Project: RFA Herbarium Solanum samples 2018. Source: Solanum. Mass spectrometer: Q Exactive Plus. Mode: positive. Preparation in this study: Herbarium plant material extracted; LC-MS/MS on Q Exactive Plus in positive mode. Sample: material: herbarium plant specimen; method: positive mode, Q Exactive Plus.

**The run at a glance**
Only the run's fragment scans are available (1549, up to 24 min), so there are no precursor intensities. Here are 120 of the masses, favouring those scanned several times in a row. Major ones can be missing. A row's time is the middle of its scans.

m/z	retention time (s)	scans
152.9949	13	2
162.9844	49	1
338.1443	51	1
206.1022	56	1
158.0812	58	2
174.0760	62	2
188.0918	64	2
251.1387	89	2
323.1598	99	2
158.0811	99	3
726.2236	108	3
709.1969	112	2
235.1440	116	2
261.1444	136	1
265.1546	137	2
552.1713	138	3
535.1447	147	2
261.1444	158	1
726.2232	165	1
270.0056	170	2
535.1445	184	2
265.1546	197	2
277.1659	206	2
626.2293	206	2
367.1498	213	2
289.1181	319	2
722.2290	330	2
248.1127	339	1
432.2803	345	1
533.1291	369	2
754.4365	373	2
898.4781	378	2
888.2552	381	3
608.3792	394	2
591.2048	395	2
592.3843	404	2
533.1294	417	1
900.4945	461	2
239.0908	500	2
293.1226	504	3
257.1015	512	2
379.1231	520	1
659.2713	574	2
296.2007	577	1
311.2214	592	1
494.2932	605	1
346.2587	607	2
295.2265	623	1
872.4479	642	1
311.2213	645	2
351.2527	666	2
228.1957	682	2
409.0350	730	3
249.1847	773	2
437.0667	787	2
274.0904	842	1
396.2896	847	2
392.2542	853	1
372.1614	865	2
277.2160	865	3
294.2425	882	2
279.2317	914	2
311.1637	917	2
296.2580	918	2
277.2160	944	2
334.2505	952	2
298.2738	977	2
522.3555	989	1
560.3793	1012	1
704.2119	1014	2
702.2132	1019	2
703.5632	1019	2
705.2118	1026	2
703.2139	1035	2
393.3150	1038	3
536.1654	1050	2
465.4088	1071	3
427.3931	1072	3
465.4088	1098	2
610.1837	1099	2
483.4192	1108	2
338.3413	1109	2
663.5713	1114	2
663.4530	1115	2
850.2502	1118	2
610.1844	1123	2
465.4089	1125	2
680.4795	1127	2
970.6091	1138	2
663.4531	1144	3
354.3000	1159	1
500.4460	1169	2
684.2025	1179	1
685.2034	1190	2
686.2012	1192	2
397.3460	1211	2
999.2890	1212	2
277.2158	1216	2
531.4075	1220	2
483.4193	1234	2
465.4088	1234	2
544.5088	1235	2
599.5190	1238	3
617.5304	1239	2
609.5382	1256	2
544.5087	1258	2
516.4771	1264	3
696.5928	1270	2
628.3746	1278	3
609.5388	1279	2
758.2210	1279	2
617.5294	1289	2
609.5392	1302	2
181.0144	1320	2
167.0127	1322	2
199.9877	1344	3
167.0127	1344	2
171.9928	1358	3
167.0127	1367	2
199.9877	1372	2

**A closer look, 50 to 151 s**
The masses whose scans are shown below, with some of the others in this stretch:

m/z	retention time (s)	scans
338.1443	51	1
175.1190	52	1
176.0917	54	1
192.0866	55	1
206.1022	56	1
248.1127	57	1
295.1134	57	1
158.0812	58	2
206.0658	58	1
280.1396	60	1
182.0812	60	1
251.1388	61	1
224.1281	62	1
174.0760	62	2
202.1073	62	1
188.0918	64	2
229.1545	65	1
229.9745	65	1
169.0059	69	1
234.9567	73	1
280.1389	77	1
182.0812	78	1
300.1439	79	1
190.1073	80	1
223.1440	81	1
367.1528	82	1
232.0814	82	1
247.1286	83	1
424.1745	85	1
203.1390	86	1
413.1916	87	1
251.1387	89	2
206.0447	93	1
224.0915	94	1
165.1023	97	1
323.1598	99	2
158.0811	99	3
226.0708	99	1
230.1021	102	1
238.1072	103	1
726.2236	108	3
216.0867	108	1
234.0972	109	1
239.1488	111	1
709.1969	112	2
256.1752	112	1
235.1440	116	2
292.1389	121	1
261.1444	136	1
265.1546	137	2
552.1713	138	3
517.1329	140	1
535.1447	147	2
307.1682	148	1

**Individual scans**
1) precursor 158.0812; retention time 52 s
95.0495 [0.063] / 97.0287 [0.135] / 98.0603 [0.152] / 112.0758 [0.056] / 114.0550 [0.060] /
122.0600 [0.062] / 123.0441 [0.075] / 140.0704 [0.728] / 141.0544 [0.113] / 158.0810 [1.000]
The ion is C7H12NO3+. Confidence 0.97.
Peak assignments:
- 95.0495 C6H7O+
- 97.0287 C5H5O2+
- 98.0603 C5H8NO+
- 112.0758 C6H10NO+
- 114.0550 C5H8NO2+
- 122.0600 C7H8NO+
- 123.0441 C7H7O2+
- 140.0704 C7H10NO2+
- 141.0544 C7H9O3+
- 158.0810 precursor

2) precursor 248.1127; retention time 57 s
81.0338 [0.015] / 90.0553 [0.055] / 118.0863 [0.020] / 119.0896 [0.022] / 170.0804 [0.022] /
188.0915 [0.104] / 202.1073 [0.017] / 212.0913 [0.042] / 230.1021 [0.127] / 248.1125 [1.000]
Likely formula C10H17NO6 ([M+H]+, ion C10H18NO6+). Confidence 0.80.
Peak assignments:
- 81.0338 C5H5O+
- 90.0553 C3H8NO2+
- 118.0863 C5H12NO2+
- 170.0804 C8H12NO3+
- 188.0915 C8H14NO4+
- 202.1073 C9H16NO4+
- 212.0913 C10H14NO4+
- 230.1021 C10H16NO5+
- 248.1125 precursor

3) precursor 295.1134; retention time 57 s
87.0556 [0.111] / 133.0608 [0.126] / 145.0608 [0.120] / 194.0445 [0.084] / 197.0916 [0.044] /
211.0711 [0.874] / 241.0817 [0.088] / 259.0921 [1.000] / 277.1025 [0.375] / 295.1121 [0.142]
Likely formula C10H18N2O8 ([M+H]+, ion C10H19N2O8+). Confidence 0.98.
Peak assignments:
- 87.0556 C3H7N2O+
- 133.0608 C4H9N2O3+
- 145.0608 C5H9N2O3+
- 194.0445 C9H8NO4+
- 197.0916 C9H13N2O3+
- 211.0711 C9H11N2O4+
- 241.0817 C10H13N2O5+
- 259.0921 C10H15N2O6+
- 277.1025 C10H17N2O7+
- 295.1121 precursor
Chance of each structure for C10H18N2O8 [M+H]+:
- 31% Fructose-asparagine, NC(=O)CC(NCC(=O)C(O)C(O)C(O)CO)C(=O)O
- 4% NC(=O)CC(NCC1(O)OCC(O)C(O)C1O)C(=O)O
- 4% NC(=O)CC(NC(C=O)C(O)C(O)C(O)CO)C(=O)O (in silico)
- 61% other

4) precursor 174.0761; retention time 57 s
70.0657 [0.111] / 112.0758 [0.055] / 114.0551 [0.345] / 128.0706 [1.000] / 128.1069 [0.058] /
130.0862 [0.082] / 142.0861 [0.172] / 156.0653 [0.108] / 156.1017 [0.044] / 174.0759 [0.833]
The ion is C7H12NO4+. Confidence 1.00. Class: Carboxylic acids and derivatives.
Peak assignments:
- 70.0657 C4H8N+
- 112.0758 C6H10NO+
- 114.0551 C5H8NO2+
- 128.0706 C6H10NO2+
- 130.0862 C6H12NO2+
- 156.0653 C7H10NO3+
- 174.0759 precursor

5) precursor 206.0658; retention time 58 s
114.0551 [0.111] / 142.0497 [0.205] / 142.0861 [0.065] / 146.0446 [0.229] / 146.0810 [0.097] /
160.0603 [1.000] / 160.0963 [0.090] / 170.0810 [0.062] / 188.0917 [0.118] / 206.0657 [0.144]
Likely formula C7H11NO6 ([M+H]+, ion C7H12NO6+). Confidence 0.98.
Peak assignments:
- 114.0551 C5H8NO2+
- 142.0497 C6H8NO3+
- 146.0446 C5H8NO4+
- 160.0603 C6H10NO4+
- 206.0657 precursor

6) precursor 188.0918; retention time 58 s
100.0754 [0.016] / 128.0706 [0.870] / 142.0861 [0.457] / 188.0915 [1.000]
Likely formula C8H13NO4 ([M+H]+, ion C8H14NO4+). Confidence 0.98.
Peak assignments:
- 128.0706 C6H10NO2+
- 142.0861 C7H12NO2+
- 188.0915 precursor
Chance of each structure for C8H13NO4 [M+H]+:
- 50% 1-(2-carboxyethyl)pyrrolidine-2-carboxylic acid, O=C(O)CCN1CCCC1C(=O)O
- 50% other

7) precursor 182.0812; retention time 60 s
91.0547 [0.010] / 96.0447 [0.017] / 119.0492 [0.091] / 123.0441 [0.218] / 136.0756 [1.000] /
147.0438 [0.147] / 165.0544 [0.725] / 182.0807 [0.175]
[M+H]+ of Tyrosine (C9H11NO3); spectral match. c1cc(O)ccc1CC(N)C(=O)O A positional isomer or stereoisomer could give the same spectrum.
Peak assignments:
- 119.0492 C8H7O+
- 123.0441 C7H7O2+
- 136.0756 C8H10NO+
- 147.0438 C9H7O2+
- 165.0544 C9H9O3+
- 182.0807 precursor

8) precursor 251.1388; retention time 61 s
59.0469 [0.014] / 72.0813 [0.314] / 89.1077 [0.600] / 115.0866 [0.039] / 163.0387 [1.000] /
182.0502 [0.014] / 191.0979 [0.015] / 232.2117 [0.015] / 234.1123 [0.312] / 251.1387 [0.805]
C13H18N2O3, seen as [M+H]+; assigned to Caffeoyl putrescin, NCCCCNC(=O)C=Cc1ccc(O)c(O)c1. Confidence 0.99.
Peak assignments:
- 72.0813 C4H10N+
- 89.1077 C4H13N2+
- 163.0387 C9H7O3+ caffeoyl acylium
- 234.1123 C13H16NO3+
- 251.1387 precursor
Chance of each structure for C13H18N2O3 [M+H]+:
- 99% Caffeoyl putrescin, NCCCCNC(=O)C=Cc1ccc(O)c(O)c1
- 1% other

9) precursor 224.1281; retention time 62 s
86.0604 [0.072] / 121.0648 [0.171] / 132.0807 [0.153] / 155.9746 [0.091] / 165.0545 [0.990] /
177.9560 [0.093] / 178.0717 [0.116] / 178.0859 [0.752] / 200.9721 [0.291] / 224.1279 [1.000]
The ion is C12H18NO3+. Confidence 0.97.
Peak assignments:
- 86.0604 C4H8NO+
- 121.0648 C8H9O+
- 132.0807 C9H10N+
- 165.0545 C9H9O3+
- 178.0859 C10H12NO2+
- 224.1279 precursor

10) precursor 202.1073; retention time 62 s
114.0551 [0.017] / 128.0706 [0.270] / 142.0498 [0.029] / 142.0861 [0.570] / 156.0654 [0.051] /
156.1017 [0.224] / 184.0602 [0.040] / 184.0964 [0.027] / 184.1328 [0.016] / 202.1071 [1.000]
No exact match. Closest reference: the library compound, CC(=O)OC(C)C(NC(C)C(=O)O)C(=O)O ([M+H]+ 234.0972), shifted by -31.9898 (-O2). 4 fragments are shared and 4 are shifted. So [M+H]+ of C9H15NO4. The link is tentative.
Peak assignments:
- 128.0706 C6H10NO2+
- 142.0861 C7H12NO2+
- 156.0654 C7H10NO3+
- 156.1017 C8H14NO2+
- 184.0964 C9H14NO3+
- 202.1071 precursor

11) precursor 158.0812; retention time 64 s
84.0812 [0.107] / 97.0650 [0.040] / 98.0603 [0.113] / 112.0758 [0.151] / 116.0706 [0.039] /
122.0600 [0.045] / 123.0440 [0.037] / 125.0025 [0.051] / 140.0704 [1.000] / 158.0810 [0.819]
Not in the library, but it fragments like swainsonine (OC1CN2CCCC(O)C2C1O) offset by -16.0313 = -CH4. (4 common, 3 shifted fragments) Ion C7H12NO3+, neutral C7H11NO3. The link is tentative.
Peak assignments:
- 84.0812 C5H10N+
- 97.0650 C6H9O+
- 112.0758 C6H10NO+
- 122.0600 C7H8NO+
- 140.0704 C7H10NO2+
- 158.0810 precursor

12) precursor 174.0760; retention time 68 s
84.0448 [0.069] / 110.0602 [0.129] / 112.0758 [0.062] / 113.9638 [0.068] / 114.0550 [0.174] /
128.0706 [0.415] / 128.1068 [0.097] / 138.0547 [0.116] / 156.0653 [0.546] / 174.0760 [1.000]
The ion is C7H12NO4+. Confidence 1.00.
Peak assignments:
- 84.0448 C4H6NO+
- 110.0602 C6H8NO+
- 112.0758 C6H10NO+
- 114.0550 C5H8NO2+
- 128.0706 C6H10NO2+
- 138.0547 C7H8NO2+
- 156.0653 C7H10NO3+
- 174.0760 precursor

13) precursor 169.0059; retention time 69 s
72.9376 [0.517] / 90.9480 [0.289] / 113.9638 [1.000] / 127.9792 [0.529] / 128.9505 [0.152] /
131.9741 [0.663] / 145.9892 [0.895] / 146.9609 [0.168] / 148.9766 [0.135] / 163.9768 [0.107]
Likely inorganic or metal-containing ion. Confidence 0.80.

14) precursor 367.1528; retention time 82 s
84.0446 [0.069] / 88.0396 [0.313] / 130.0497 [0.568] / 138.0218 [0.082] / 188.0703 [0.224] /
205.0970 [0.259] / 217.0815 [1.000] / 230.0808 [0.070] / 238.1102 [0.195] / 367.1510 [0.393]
Neutral losses: C5H7NO3 to 238.1102. Ranked ion formulas (unconfirmed): C14H27N2O7S+ 0.84. If C14H27N2O7S+: assigned ions: 238.1102 C9H20NO4S+, 230.0808 C13H12NO3+, 217.0815 C8H13N2O5+, 205.0970 C11H13N2O2+, 188.0703 C11H10NO2+, 138.0218 C3H8NO3S+, 130.0497 C5H8NO3+, 88.0396 C3H6NO2+, 84.0446 C4H6NO+. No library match.

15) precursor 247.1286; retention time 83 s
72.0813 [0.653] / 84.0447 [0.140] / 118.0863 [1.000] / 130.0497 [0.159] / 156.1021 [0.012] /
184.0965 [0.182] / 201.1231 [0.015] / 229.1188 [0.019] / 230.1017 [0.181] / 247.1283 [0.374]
Likely gamma-glutamylvaline, CC(C)C(NC(=O)CCC(N)C(=O)O)C(=O)O (C10H18N2O5, [M+H]+). Confidence 0.70. Class: Carboxylic acids and derivatives.
Peak assignments:
- 72.0813 C4H10N+ valine immonium
- 84.0447 C4H6NO+
- 118.0863 C5H12NO2+
- 130.0497 C5H8NO3+
- 184.0965 C9H14NO3+
- 230.1017 C10H16NO5+
- 247.1283 precursor
Chance of each structure for C10H18N2O5 [M+H]+:
- 70% gamma-glutamylvaline, CC(C)C(NC(=O)CCC(N)C(=O)O)C(=O)O
- 4% 2-amino-5-[[(1S)-1-carboxybutyl]amino]-5-oxopentanoic acid, CCCC(NC(=O)CCC(N)C(=O)O)C(=O)O
- 26% other

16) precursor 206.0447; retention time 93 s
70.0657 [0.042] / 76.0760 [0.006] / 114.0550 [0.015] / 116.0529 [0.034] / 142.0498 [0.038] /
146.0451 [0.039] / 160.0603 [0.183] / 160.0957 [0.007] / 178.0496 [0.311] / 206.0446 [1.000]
Likely formula C10H7NO4 ([M+H]+, ion C10H8NO4+).

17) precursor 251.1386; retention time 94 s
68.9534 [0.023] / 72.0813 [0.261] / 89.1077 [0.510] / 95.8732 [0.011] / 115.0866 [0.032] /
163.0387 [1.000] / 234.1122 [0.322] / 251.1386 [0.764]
C13H18N2O3, seen as [M+H]+; assigned to Caffeoyl putrescin, NCCCCNC(=O)C=Cc1ccc(O)c(O)c1. Confidence 0.99.
Peak assignments:
- 72.0813 C4H10N+
- 89.1077 C4H13N2+
- 163.0387 C9H7O3+ caffeoyl acylium
- 234.1122 C13H16NO3+
- 251.1386 precursor
Chance of each structure for C13H18N2O3 [M+H]+:
- 99% Caffeoyl putrescin, NCCCCNC(=O)C=Cc1ccc(O)c(O)c1
- 1% other

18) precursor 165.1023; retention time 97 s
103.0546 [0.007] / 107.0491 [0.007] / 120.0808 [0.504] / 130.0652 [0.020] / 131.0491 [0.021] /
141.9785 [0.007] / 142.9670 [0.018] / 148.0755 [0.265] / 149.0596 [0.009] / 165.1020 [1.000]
Likely NC(=O)C(N)Cc1ccccc1 (C9H12N2O, [M+H]+). Confidence 0.72.
Peak assignments:
- 120.0808 C8H10N+ phenylalanine immonium
- 148.0755 C9H10NO+
- 165.1020 precursor
Chance of each structure for C9H12N2O [M+H]+:
- 72% NC(=O)C(N)Cc1ccccc1
- 28% other

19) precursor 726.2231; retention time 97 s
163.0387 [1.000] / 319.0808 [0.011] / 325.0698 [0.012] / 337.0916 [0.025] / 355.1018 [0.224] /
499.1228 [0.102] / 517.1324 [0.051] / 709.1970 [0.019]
Likely formula C32H36O18 ([M+NH4]+, ion C32H40NO18+). Confidence 0.92. Class: Organooxygen compounds.
Peak assignments:
- 163.0387 C9H7O3+
- 355.1018 C16H19O9+
- 499.1228 C25H23O11+

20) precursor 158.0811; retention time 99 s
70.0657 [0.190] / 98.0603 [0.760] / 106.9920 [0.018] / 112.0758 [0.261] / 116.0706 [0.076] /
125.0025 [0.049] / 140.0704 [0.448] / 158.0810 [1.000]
Likely formula C7H11NO3 ([M+H]+, ion C7H12NO3+). Confidence 0.93.
Peak assignments:
- 70.0657 C4H8N+
- 98.0603 C5H8NO+
- 112.0758 C6H10NO+
- 116.0706 C5H10NO2+
- 140.0704 C7H10NO2+
- 158.0810 precursor

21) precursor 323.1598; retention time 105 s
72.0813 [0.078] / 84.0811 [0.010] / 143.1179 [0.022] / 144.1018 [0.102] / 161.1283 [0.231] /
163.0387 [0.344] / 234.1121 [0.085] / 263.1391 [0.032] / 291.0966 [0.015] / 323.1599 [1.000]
Likely formula C16H22N2O5 ([M+H]+, ion C16H23N2O5+). Confidence 0.99.
Peak assignments:
- 72.0813 C4H10N+
- 143.1179 C7H15N2O+
- 144.1018 C7H14NO2+
- 161.1283 C7H17N2O2+
- 163.0387 C9H7O3+
- 234.1121 C13H16NO3+
- 263.1391 C14H19N2O3+
- 323.1599 precursor
Chance of each structure for C16H22N2O5 [M+H]+:
- 11% O=C(O)CCNCCCCNC(=O)C=Cc1ccc(O)c(O)c1 (in silico)
- 89% other

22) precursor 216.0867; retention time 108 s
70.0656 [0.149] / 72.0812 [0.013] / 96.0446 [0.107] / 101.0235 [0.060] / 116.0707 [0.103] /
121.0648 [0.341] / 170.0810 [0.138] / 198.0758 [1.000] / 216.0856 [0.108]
Likely Succinyl-L-proline, O=C(O)CCC(=O)N1CCCC1C(=O)O (C9H13NO5, [M+H]+). Confidence 0.86.
Peak assignments:
- 70.0656 C4H8N+ pyrrolinium (proline/pyrrolidine immonium)
- 96.0446 C5H6NO+
- 101.0235 C4H5O3+
- 116.0707 C5H10NO2+
- 121.0648 C8H9O+
- 170.0810 C8H12NO3+
- 198.0758 C9H12NO4+
- 216.0856 precursor
Chance of each structure for C9H13NO5 [M+H]+:
- 86% Succinyl-L-proline, O=C(O)CCC(=O)N1CCCC1C(=O)O
- 14% other

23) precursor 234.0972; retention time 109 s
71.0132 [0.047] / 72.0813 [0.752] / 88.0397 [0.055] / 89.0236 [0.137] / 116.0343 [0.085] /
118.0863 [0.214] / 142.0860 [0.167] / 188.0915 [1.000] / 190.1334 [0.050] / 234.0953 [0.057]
Likely formula C9H15NO6 ([M+H]+, ion C9H16NO6+). Confidence 1.00. Class: Carboxylic acids and derivatives.
Peak assignments:
- 71.0132 C3H3O2+
- 72.0813 C4H10N+
- 88.0397 C3H6NO2+
- 89.0236 C3H5O3+
- 116.0343 C4H6NO3+
- 118.0863 C5H12NO2+
- 142.0860 C7H12NO2+
- 188.0915 C8H14NO4+
- 234.0953 precursor
Chance of each structure for C9H15NO6 [M+H]+:
- 45% CC(C)C(NC(=O)CC(O)C(=O)O)C(=O)O
- 26% CC(C)C(NC(=O)C(O)CC(=O)O)C(=O)O
- 29% other

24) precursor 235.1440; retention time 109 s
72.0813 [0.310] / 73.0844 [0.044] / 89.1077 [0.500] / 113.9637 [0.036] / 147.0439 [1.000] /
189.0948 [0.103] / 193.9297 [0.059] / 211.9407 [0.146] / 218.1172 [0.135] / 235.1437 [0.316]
Likely Coumaroyl putrescin, NCCCCNC(=O)C=Cc1ccc(O)cc1 (C13H18N2O2, [M+H]+). Confidence 0.86. Class: Cinnamic acids and derivatives.
Peak assignments:
- 72.0813 C4H10N+
- 89.1077 C4H13N2+
- 147.0439 C9H7O2+ coumaroyl acylium
- 218.1172 C13H16NO2+
- 235.1437 precursor
Chance of each structure for C13H18N2O2 [M+H]+:
- 86% Coumaroyl putrescin, NCCCCNC(=O)C=Cc1ccc(O)cc1
- 14% other

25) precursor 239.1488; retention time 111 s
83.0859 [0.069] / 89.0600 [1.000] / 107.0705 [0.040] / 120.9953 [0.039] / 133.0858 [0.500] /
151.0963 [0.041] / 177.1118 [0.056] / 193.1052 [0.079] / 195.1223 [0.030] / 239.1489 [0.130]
The ion is C10H23O6+. Confidence 1.00. Class: Organooxygen compounds.
Peak assignments:
- 83.0859 C6H11+
- 89.0600 C4H9O2+
- 107.0705 C4H11O3+
- 133.0858 C6H13O3+
- 151.0963 C6H15O4+
- 177.1118 C8H17O4+
- 239.1489 precursor

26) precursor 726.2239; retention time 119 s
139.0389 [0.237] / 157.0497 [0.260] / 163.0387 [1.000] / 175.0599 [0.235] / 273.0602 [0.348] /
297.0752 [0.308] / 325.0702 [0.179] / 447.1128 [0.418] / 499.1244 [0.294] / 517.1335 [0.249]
Likely formula C32H36O18 ([M+NH4]+, ion C32H40NO18+). Confidence 0.93.
Peak assignments:
- 139.0389 C7H7O3+
- 157.0497 C7H9O4+
- 163.0387 C9H7O3+
- 175.0599 C7H11O5+
- 273.0602 C11H13O8+
- 297.0752 C17H13O5+
- 325.0702 C18H13O6+
- 447.1128 C18H23O13+
- 499.1244 C25H23O11+
- 517.1335 C25H25O12+
Chance of each structure for C32H36O18 [M+NH4]+:
- 17% O=C(OC1CC(O)(C(=O)O)CC(O)C1O)C1C(C(=O)OC2CC(O)(C(=O)O)CC(O)C2O)C(c2ccc(O)c(O)c2)C1c1ccc(O)c(O)c1
- 83% other

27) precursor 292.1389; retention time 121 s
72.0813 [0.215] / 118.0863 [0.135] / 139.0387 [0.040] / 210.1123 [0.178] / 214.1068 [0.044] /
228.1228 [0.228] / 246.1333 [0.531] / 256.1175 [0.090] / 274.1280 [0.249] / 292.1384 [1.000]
Likely formula C12H21NO7 ([M+H]+, ion C12H22NO7+). Confidence 0.96.
Peak assignments:
- 72.0813 C4H10N+
- 118.0863 C5H12NO2+
- 139.0387 C7H7O3+
- 210.1123 C11H16NO3+
- 214.1068 C10H16NO4+
- 228.1228 C11H18NO4+
- 246.1333 C11H20NO5+
- 256.1175 C12H18NO5+
- 274.1280 C12H20NO6+
- 292.1384 precursor
Chance of each structure for C12H21NO7 [M+H]+:
- 20% CC(C)C(NC(=O)C1(O)CC(O)C(O)C(O)C1)C(=O)O (in silico)
- 80% other

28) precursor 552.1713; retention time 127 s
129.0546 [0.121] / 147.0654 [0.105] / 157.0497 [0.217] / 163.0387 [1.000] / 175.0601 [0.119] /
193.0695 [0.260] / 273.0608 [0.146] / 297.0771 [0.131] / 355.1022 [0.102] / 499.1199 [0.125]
Likely formula C25H26O13 ([M+NH4]+, ion C25H30NO13+). Confidence 0.95.
Peak assignments:
- 129.0546 C6H9O3+
- 147.0654 C6H11O4+
- 157.0497 C7H9O4+
- 163.0387 C9H7O3+
- 175.0601 C7H11O5+
- 273.0608 C11H13O8+
- 355.1022 C16H19O9+

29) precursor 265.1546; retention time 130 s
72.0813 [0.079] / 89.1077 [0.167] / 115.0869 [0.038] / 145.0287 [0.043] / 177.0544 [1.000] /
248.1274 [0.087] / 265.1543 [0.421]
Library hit: Feruloylputrescine; C14H20N2O3; [M+H]+; COc1cc(C=CC(=O)NCCCCN)ccc1O.
Peak assignments:
- 72.0813 C4H10N+
- 89.1077 C4H13N2+
- 115.0869 C5H11N2O+
- 145.0287 C9H5O2+
- 177.0544 C10H9O3+ feruloyl acylium
- 248.1274 C14H18NO3+
- 265.1543 precursor

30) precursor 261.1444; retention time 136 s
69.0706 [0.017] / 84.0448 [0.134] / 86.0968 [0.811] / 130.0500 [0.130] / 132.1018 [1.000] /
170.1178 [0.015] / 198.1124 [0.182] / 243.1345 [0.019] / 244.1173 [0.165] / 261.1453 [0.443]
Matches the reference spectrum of gamma-Glutamylleucine. Formula C11H20N2O5, ion [M+H]+, structure CC(C)CC(N=C(O)CCC(N)C(=O)O)C(=O)O. Isomers are not excluded.
Peak assignments:
- 84.0448 C4H6NO+
- 86.0968 C5H12N+
- 130.0500 C5H8NO3+
- 132.1018 C6H14NO2+
- 170.1178 C9H16NO2+
- 198.1124 C10H16NO3+
- 243.1345 C11H19N2O4+
- 244.1173 C11H18NO5+
- 261.1453 precursor

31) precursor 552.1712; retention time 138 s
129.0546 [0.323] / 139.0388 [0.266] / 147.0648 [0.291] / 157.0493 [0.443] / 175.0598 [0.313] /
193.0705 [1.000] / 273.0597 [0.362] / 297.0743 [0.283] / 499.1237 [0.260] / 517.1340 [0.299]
The ion is C25H30NO13+. Confidence 1.00.
Peak assignments:
- 129.0546 C6H9O3+
- 139.0388 C7H7O3+
- 147.0648 C6H11O4+
- 157.0493 C7H9O4+
- 175.0598 C7H11O5+
- 193.0705 C7H13O6+
- 273.0597 C11H13O8+
- 499.1237 C25H23O11+
- 517.1340 C25H25O12+

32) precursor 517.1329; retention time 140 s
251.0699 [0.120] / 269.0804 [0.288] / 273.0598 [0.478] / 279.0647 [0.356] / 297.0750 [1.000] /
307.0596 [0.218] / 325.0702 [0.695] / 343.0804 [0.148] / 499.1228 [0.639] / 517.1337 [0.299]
This mass peaks at the same time as that of scan 28, and the two masses fit one molecule, C25H26O13, as [M+NH4]+ there and [M+H-H2O]+ here. Going by this scan only: Tentatively Isochlorogenic acid A, O=C(C=Cc1ccc(O)c(O)c1)OC1CC(O)(C(=O)O)CC(OC(=O)C=Cc2ccc(O)c(O)c2)C1O or a related isomer (C25H24O12, [M+H]+). Confidence 0.57.
Peak assignments:
- 251.0699 C16H11O3+
- 269.0804 C16H13O4+
- 273.0598 C11H13O8+
- 279.0647 C17H11O4+
- 297.0750 C17H13O5+
- 307.0596 C18H11O5+
- 325.0702 C18H13O6+
- 343.0804 C18H15O7+
- 499.1228 C25H23O11+
- 517.1337 precursor

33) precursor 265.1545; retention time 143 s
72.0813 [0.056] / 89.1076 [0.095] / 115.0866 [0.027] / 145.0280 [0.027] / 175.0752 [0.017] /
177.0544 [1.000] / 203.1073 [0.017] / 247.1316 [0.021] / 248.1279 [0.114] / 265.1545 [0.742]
Level 2: Feruloylputrescine | C14H20N2O3 | [M+H]+ | COc1cc(C=CC(=O)NCCCCN)ccc1O.
Peak assignments:
- 72.0813 C4H10N+
- 89.1076 C4H13N2+
- 115.0866 C5H11N2O+
- 145.0280 C9H5O2+
- 177.0544 C10H9O3+ feruloyl acylium
- 248.1279 C14H18NO3+
- 265.1545 precursor

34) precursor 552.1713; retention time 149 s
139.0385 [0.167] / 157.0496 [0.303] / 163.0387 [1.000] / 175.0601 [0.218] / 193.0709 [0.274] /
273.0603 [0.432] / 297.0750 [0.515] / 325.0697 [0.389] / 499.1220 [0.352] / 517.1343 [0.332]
Likely formula C25H26O13 ([M+NH4]+, ion C25H30NO13+). Confidence 0.96.
Peak assignments:
- 139.0385 C7H7O3+
- 157.0496 C7H9O4+
- 163.0387 C9H7O3+
- 175.0601 C7H11O5+
- 193.0709 C7H13O6+
- 273.0603 C11H13O8+
- 297.0750 C17H13O5+
- 325.0697 C18H13O6+
- 499.1220 C25H23O11+
- 517.1343 C25H25O12+

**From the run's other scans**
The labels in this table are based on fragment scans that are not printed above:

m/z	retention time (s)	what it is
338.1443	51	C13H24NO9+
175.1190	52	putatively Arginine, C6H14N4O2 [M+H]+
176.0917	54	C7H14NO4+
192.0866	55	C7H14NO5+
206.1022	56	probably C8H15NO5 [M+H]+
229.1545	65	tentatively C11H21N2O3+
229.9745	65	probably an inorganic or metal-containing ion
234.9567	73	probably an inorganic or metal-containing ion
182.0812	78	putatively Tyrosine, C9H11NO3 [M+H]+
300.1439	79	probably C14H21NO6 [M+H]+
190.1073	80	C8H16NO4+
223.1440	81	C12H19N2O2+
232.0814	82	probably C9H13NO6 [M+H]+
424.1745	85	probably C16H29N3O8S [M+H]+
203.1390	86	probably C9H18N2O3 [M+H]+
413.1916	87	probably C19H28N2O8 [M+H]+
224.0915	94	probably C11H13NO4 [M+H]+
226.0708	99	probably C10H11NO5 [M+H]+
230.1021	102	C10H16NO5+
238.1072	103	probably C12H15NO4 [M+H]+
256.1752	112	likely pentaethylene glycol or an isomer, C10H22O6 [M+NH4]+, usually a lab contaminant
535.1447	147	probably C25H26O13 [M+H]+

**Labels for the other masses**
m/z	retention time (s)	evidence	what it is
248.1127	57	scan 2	probably C10H17NO6 [M+H]+
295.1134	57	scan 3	probably C10H18N2O8 [M+H]+
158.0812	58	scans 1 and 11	C7H12NO3+
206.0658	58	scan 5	probably C7H11NO6 [M+H]+
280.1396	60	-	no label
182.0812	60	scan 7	putatively Tyrosine, C9H11NO3 [M+H]+
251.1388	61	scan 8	Caffeoyl putrescin, C13H18N2O3 [M+H]+
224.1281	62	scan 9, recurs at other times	C12H18NO3+ (perhaps background, or a peak's tail)
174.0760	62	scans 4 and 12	C7H12NO4+
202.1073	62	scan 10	probably C9H15NO4 [M+H]+
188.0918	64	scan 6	probably C8H13NO4 [M+H]+
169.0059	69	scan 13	probably an inorganic or metal-containing ion
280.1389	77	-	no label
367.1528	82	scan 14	no label
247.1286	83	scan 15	likely gamma-glutamylvaline, C10H18N2O5 [M+H]+
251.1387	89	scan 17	Caffeoyl putrescin, C13H18N2O3 [M+H]+
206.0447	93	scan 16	probably C10H7NO4 [M+H]+
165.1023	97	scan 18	likely NC(=O)C(N)Cc1ccccc1, C9H12N2O [M+H]+
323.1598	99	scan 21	probably C16H22N2O5 [M+H]+
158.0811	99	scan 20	probably C7H11NO3 [M+H]+
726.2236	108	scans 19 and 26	probably C32H36O18 [M+NH4]+
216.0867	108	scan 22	likely Succinyl-L-proline, C9H13NO5 [M+H]+
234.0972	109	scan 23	probably C9H15NO6 [M+H]+
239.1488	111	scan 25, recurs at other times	C10H23O6+ (perhaps background, or a peak's tail)
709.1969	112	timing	probably [M+H]+ of the molecule that gives 726.2236 (C32H36O18)
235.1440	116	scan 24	likely Coumaroyl putrescin, C13H18N2O2 [M+H]+
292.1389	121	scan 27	probably C12H21NO7 [M+H]+
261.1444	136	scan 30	putatively gamma-Glutamylleucine or an isomer, C11H20N2O5 [M+H]+
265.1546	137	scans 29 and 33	putatively Feruloylputrescine, C14H20N2O3 [M+H]+
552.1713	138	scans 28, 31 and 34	probably C25H26O13 [M+NH4]+
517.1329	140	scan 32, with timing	tentatively Isochlorogenic acid A or an isomer, C25H24O12 [M+H]+, though it may just be [M+H-H2O]+ of the molecule that gives 552.1713 (C25H26O13)
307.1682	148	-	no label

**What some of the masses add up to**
- At 108 s, 2 masses probably come from one molecule, C32H36O18: 726.2236 [M+NH4]+ and 709.1969 [M+H]+.